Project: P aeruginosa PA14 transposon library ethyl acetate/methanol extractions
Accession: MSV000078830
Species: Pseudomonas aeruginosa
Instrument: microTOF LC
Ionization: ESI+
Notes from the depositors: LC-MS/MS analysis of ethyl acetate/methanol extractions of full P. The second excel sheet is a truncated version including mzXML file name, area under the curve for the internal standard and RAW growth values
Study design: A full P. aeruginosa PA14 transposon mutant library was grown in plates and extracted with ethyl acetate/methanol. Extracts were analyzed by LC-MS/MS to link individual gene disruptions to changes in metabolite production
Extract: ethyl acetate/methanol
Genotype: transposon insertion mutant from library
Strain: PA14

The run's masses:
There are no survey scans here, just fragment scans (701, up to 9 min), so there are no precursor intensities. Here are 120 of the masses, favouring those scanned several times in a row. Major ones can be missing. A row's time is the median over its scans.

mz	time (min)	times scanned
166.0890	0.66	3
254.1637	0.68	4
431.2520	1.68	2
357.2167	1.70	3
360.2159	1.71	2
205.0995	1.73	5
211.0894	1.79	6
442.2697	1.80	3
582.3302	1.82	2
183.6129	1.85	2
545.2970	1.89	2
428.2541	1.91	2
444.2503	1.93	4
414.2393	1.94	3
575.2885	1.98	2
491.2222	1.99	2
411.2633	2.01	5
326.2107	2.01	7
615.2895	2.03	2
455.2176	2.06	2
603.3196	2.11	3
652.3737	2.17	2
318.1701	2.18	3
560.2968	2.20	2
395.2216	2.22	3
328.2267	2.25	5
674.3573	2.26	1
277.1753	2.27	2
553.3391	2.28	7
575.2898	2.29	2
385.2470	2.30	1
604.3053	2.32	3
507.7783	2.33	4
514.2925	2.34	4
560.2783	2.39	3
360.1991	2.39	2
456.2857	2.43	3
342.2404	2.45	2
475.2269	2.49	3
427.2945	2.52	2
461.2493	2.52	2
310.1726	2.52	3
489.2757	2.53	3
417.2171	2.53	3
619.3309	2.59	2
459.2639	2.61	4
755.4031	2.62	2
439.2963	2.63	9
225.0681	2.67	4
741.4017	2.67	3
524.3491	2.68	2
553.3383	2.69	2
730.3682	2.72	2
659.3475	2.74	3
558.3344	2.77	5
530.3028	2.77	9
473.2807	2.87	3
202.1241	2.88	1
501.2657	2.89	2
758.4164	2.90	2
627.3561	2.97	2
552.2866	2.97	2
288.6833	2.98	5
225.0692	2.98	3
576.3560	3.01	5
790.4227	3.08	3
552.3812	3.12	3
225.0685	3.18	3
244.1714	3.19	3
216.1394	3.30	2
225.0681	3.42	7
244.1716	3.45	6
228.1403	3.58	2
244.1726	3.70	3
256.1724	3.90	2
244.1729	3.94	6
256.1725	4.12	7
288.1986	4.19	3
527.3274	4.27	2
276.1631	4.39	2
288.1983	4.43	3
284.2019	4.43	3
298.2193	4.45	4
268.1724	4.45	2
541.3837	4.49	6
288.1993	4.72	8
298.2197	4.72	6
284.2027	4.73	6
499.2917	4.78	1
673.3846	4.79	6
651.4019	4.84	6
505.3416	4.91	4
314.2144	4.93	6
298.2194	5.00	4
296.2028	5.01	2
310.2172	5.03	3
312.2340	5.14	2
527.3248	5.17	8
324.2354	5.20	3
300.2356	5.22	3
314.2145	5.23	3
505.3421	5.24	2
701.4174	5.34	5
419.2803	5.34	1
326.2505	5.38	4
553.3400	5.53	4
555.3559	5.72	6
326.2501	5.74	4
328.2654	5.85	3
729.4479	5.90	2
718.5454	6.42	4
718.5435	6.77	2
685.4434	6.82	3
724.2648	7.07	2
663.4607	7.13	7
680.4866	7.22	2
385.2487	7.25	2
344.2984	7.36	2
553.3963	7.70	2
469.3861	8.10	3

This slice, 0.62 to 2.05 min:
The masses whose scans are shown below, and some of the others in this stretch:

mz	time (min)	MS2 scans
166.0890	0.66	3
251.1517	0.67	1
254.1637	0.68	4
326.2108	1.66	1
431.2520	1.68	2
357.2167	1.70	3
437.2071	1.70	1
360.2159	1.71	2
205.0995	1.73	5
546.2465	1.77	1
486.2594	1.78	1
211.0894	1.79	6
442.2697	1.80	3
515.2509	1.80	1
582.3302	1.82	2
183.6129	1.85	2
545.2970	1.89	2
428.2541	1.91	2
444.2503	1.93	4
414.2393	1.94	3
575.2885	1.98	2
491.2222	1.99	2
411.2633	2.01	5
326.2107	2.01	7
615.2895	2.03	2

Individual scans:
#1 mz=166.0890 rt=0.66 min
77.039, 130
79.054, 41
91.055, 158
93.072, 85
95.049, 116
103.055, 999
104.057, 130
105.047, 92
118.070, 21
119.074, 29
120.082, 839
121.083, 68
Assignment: Tentatively Phenylalanine, NC(Cc1ccccc1)C(=O)O or a related isomer (C9H11NO2, [M+H]+).
Annotated peaks: m/z 77.039 C6H5+ loss of C3H7NO2; m/z 79.054 C6H7+ loss of C3H5NO2; m/z 91.055 C7H7+ loss of C2H5NO2; m/z 95.049 C6H7O+ loss of C3H5NO; m/z 103.055 C8H7+ loss of CH5NO2; m/z 120.082 C8H10N+ loss of CH2O2
Structure candidates for C9H11NO2 [M+H]+, most likely first: Phenylalanine, NC(Cc1ccccc1)C(=O)O (0.36); other (0.64)

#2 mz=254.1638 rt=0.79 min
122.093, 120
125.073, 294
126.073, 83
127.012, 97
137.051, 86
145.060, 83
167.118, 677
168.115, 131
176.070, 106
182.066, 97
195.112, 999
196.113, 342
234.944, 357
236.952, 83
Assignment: Best ion formula, uncertain: C11H20N5O2+. This scan alone may not settle the call.
Annotated peaks: m/z 122.093 C3H12N3O2+ loss of C8H8N2; m/z 167.118 C9H15N2O+ loss of C2H5N3O; m/z 182.066 C6H8N5O2+ loss of C5H12; m/z 195.112 C10H15N2O2+ loss of CH5N3
Structure candidates for C11H19N5O2 [M+H]+, most likely first: Verpacamide A, NC(N)=NCCCC1NC(=O)C2CCCN2C1=O (0.24); other (0.76)

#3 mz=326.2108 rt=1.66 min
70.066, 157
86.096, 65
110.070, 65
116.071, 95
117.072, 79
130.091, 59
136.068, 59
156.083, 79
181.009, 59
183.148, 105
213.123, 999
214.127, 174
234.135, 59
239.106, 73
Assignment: Best ion formula, uncertain: C16H28N3O4+. This scan alone may not settle the call.
Annotated peaks: m/z 70.066 C4H8N+; m/z 86.096 C5H12N+; m/z 110.070 C5H8N3+; m/z 116.071 C5H10NO2+; m/z 183.148 C10H19N2O+ loss of C6H9NO3; m/z 213.123 C10H17N2O3+ loss of C6H11NO
Structure candidates for C16H27N3O4 [M+H]+, most likely first: Ile-Pro-Pro, CCC(C)C(N)C(=O)N1CCCC1C(=O)N1CCCC1C(=O)O (0.21); Leu-Pro-Pro, CC(C)CC(N)C(=O)N1CCCC1C(=O)N1CCCC1C(=O)O (0.19); other (0.60)

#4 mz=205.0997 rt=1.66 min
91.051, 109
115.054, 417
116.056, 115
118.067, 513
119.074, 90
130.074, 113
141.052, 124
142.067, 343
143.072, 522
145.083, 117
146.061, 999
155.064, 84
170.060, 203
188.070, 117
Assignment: Tentatively Tryptophan, NC(Cc1c[nH]c2ccccc12)C(=O)O (C11H12N2O2, [M+H]+). Likely class: Indoles and derivatives. This scan alone may not settle the call.
Annotated peaks: m/z 91.051 C2H7N2O2+ loss of C9H6; m/z 115.054 C9H7+ loss of C2H6N2O2; m/z 118.067 C8H8N+ loss of C3H5NO2; m/z 142.067 C10H8N+ loss of CH5NO2; m/z 146.061 C9H8NO+ loss of C2H5NO; m/z 170.060 C11H8NO+ loss of H2O + NH3; m/z 188.070 C11H10NO2+ loss of NH3
Structure candidates for C11H12N2O2 [M+H]+, most likely first: Tryptophan, NC(Cc1c[nH]c2ccccc12)C(=O)O (0.67); other (0.33)

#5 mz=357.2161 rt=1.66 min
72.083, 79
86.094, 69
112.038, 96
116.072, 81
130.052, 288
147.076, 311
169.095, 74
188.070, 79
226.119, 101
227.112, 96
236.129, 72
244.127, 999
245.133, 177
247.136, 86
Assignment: Ion C16H29N4O5+, likely [M+H]+ of C16H28N4O5; structure open. This scan alone may not settle the call.
Annotated peaks: m/z 72.083 C4H10N+; m/z 116.072 C5H10NO2+; m/z 147.076 C5H11N2O3+; m/z 188.070 C11H10NO2+; m/z 226.119 C10H16N3O3+ loss of C6H13NO2; m/z 227.112 C9H15N4O3+ loss of C7H14O2; m/z 236.129 C13H18NO3+ loss of C3H11N3O2; m/z 244.127 C10H18N3O4+ loss of C6H11NO
Structure candidates for C16H28N4O5 [M+H]+, most likely first: Ile-Pro-Gln, CCC(C)C(N)C(=O)N1CCCC1C(=O)NC(CCC(N)=O)C(=O)O (0.11); Leu-Pro-Gln, CC(C)CC(N)C(=O)N1CCCC1C(=O)NC(CCC(N)=O)C(=O)O (0.07); other (0.82)

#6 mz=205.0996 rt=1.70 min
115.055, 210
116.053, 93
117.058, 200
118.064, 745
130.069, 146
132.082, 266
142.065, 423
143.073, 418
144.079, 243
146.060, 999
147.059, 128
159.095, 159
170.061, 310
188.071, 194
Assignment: Likely Tryptophan, NC(Cc1c[nH]c2ccccc12)C(=O)O (C11H12N2O2, [M+H]+).
Annotated peaks: m/z 115.055 C9H7+ loss of C2H6N2O2; m/z 118.064 C8H8N+ (piece *c1c[nH]c2ccccc12); m/z 132.082 C9H10N+ (piece *Cc1c[nH]c2ccccc12); m/z 142.065 C10H8N+ loss of CH5NO2; m/z 144.079 C10H10N+ loss of CH3NO2; m/z 146.060 C9H8NO+ loss of C2H5NO; m/z 170.061 C11H8NO+ loss of H2O + NH3; m/z 188.071 C11H10NO2+ loss of NH3
Structure candidates for C11H12N2O2 [M+H]+, most likely first: Tryptophan, NC(Cc1c[nH]c2ccccc12)C(=O)O (0.71); other (0.29)

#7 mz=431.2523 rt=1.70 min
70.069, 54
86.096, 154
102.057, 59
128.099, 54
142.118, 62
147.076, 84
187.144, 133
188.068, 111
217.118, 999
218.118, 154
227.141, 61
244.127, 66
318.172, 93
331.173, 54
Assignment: Best ion formula, uncertain: C24H35N2O5+. This scan alone may not settle the call.
Annotated peaks: m/z 86.096 C5H12N+; m/z 102.057 C4H8NO2+; m/z 147.076 C5H11N2O3+; m/z 187.144 C9H19N2O2+; m/z 217.118 C9H17N2O4+; m/z 318.172 C18H24NO4+ loss of C6H11NO; m/z 331.173 C23H23O2+

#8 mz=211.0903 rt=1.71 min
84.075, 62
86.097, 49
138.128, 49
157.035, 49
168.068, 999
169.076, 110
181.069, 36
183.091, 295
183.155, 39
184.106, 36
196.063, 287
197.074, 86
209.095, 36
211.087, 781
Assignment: Likely Pyocyanin, C[n+]1c2ccccc2nc2c([O-])cccc21 (C13H10N2O, [M+H]+).
Annotated peaks: m/z 169.076 C11H9N2+ loss of C2H2O; m/z 183.091 C12H11N2+ loss of CO; m/z 211.087 C13H11N2O+ precursor
Structure candidates for C13H10N2O [M+H]+, most likely first: Pyocyanin, C[n+]1c2ccccc2nc2c([O-])cccc21 (0.87); other (0.13)

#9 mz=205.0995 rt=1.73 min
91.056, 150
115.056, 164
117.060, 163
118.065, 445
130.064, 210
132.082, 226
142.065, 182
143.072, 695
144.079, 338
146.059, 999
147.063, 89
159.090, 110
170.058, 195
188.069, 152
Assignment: Likely Tryptophan, NC(Cc1c[nH]c2ccccc12)C(=O)O (C11H12N2O2, [M+H]+). Likely class: Indoles and derivatives.
Annotated peaks: m/z 91.056 C7H7+ loss of C4H6N2O2; m/z 115.056 C9H7+ loss of C2H6N2O2; m/z 118.065 C8H8N+ (piece *c1c[nH]c2ccccc12); m/z 130.064 C9H8N+ indolylmethyl (quinolinium); m/z 132.082 C9H10N+ (piece *Cc1c[nH]c2ccccc12); m/z 142.065 C10H8N+ loss of CH5NO2; m/z 146.059 C9H8NO+ loss of C2H5NO; m/z 159.090 C10H11N2+ tryptophan immonium; m/z 170.058 C11H8NO+ loss of H2O + NH3; m/z 188.069 C11H10NO2+ loss of NH3
Structure candidates for C11H12N2O2 [M+H]+, most likely first: Tryptophan, NC(Cc1c[nH]c2ccccc12)C(=O)O (0.71); other (0.29)

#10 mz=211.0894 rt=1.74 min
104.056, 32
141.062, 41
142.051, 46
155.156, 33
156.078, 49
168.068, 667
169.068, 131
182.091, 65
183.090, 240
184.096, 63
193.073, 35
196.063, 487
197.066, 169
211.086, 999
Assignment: Best ion formula, uncertain: C13H11N2O+. This scan alone may not settle the call.
Annotated peaks: m/z 183.090 C12H11N2+ loss of CO; m/z 211.086 C13H11N2O+ precursor
Structure candidates, most likely first: Pyocyanin, C[n+]1c2ccccc2nc2c([O-])cccc21 as [M+H]+ (0.48); C[n+]1c2ccccc2nc2cc(O)ccc21 as [M]+ (0.06); other (0.46)

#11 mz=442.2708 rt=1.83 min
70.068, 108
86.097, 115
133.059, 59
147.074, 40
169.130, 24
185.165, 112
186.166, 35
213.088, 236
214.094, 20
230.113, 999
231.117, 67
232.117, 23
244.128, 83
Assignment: Ion C20H36N5O6+, likely [M+H]+ of C20H35N5O6; structure open.
Annotated peaks: m/z 86.097 C5H12N+; m/z 185.165 C10H21N2O+; m/z 213.088 C9H13N2O4+; m/z 230.113 C9H16N3O4+; m/z 244.128 C10H18N3O4+ loss of C10H18N2O2
Structure candidates for C20H35N5O6 [M+H]+, most likely first: CCC(C)C(N)C(=O)NC(C(=O)N1CCCC1C(=O)NC(CC(N)=O)C(=O)O)C(C)C (in silico) (0.06); CC(C)CC(N)C(=O)NC(C(=O)N1CCCC1C(=O)NC(CC(N)=O)C(=O)O)C(C)C (in silico) (0.04); other (0.90)

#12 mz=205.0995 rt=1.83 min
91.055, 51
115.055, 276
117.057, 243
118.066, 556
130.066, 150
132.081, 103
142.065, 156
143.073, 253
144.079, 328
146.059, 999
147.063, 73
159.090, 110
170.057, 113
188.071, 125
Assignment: Likely Tryptophan, NC(Cc1c[nH]c2ccccc12)C(=O)O (C11H12N2O2, [M+H]+).
Annotated peaks: m/z 91.055 C7H7+ loss of C4H6N2O2; m/z 115.055 C9H7+ loss of C2H6N2O2; m/z 118.066 C8H8N+ (piece *c1c[nH]c2ccccc12); m/z 130.066 C9H8N+ indolylmethyl (quinolinium); m/z 132.081 C9H10N+ (piece *Cc1c[nH]c2ccccc12); m/z 142.065 C10H8N+ loss of CH5NO2; m/z 144.079 C10H10N+ loss of CH3NO2; m/z 146.059 C9H8NO+ loss of C2H5NO; m/z 159.090 C10H11N2+ tryptophan immonium; m/z 188.071 C11H10NO2+ loss of NH3
Structure candidates for C11H12N2O2 [M+H]+, most likely first: Tryptophan, NC(Cc1c[nH]c2ccccc12)C(=O)O (0.71); other (0.29)

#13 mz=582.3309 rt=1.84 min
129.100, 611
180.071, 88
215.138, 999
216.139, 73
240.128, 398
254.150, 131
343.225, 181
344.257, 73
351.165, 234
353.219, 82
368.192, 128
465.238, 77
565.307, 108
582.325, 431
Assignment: Ion C26H44N7O8+, likely [M+H]+ of C26H43N7O8; structure open. This scan alone may not settle the call.
Annotated peaks: m/z 215.138 C10H19N2O3+; m/z 240.128 C6H18N5O5+; m/z 254.150 C12H20N3O3+; m/z 465.238 C22H33N4O7+ loss of C4H11N3O; m/z 582.325 C26H44N7O8+ precursor
Structure candidates for C26H43N7O8 [M+H]+, most likely first: CC(C)C(NC(=O)C1CCCN1C(=O)C(CCCCN)NC(=O)C(CCC(N)=O)NC(=O)C1CCC(=O)N1)C(=O)O (in silico) (0.14); other (0.86)

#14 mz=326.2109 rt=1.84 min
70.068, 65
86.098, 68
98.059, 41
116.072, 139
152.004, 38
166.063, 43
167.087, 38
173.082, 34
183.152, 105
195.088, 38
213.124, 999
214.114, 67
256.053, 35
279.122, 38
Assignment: Tentatively Ile-Pro-Pro, CCC(C)C(N)C(=O)N1CCCC1C(=O)N1CCCC1C(=O)O or a related isomer (C16H27N3O4, [M+H]+).
Annotated peaks: m/z 98.059 C5H8NO+; m/z 116.072 C5H10NO2+; m/z 213.124 C10H17N2O3+ loss of C6H11NO

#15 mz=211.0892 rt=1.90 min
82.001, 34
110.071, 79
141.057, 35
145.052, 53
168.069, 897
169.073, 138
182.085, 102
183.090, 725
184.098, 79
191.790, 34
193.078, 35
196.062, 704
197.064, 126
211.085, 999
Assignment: Likely Pyocyanin, C[n+]1c2ccccc2nc2c([O-])cccc21 (C13H10N2O, [M+H]+).
Annotated peaks: m/z 183.090 C12H11N2+ loss of CO; m/z 211.085 C13H11N2O+ precursor
Structure candidates for C13H10N2O [M+H]+, most likely first: Pyocyanin, C[n+]1c2ccccc2nc2c([O-])cccc21 (0.89); other (0.11)

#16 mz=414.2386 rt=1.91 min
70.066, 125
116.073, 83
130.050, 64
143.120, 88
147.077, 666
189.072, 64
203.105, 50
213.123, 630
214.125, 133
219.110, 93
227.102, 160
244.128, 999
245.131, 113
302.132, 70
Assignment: Ion C18H32N5O6+, likely [M+H]+ of C18H31N5O6; structure open. This scan alone may not settle the call.
Annotated peaks: m/z 70.066 C4H8N+; m/z 130.050 C5H8NO3+; m/z 147.077 C5H11N2O3+; m/z 203.105 C13H15O2+; m/z 213.123 C10H17N2O3+; m/z 227.102 C10H15N2O4+ loss of C8H17N3O2; m/z 302.132 C12H20N3O6+ loss of C6H12N2

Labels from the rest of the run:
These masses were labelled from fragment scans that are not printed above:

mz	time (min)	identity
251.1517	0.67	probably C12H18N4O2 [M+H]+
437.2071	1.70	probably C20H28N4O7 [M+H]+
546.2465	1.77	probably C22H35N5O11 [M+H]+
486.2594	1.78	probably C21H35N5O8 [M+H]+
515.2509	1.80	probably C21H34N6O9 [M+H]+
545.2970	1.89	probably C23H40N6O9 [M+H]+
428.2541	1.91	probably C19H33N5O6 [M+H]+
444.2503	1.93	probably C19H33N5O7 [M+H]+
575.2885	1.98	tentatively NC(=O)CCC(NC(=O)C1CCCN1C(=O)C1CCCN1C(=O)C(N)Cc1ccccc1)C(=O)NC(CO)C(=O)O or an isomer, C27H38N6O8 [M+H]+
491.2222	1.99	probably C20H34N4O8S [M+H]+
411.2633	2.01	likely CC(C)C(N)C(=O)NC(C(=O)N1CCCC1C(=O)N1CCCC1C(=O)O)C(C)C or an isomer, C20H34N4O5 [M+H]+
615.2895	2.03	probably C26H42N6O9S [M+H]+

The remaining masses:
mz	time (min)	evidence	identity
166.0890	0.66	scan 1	tentatively Phenylalanine or an isomer, C9H11NO2 [M+H]+
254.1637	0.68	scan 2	tentatively C11H20N5O2+
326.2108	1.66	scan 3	tentatively C16H28N3O4+
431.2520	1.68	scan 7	tentatively C24H35N2O5+
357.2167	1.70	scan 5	probably C16H28N4O5 [M+H]+
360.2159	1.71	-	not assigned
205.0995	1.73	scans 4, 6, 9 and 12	likely Tryptophan, C11H12N2O2 [M+H]+
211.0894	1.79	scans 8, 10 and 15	likely Pyocyanin, C13H10N2O [M+H]+
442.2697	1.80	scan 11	probably C20H35N5O6 [M+H]+
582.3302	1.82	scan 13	probably C26H43N7O8 [M+H]+
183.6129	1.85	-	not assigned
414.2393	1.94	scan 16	probably C18H31N5O6 [M+H]+
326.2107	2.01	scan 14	tentatively Ile-Pro-Pro or an isomer, C16H27N3O4 [M+H]+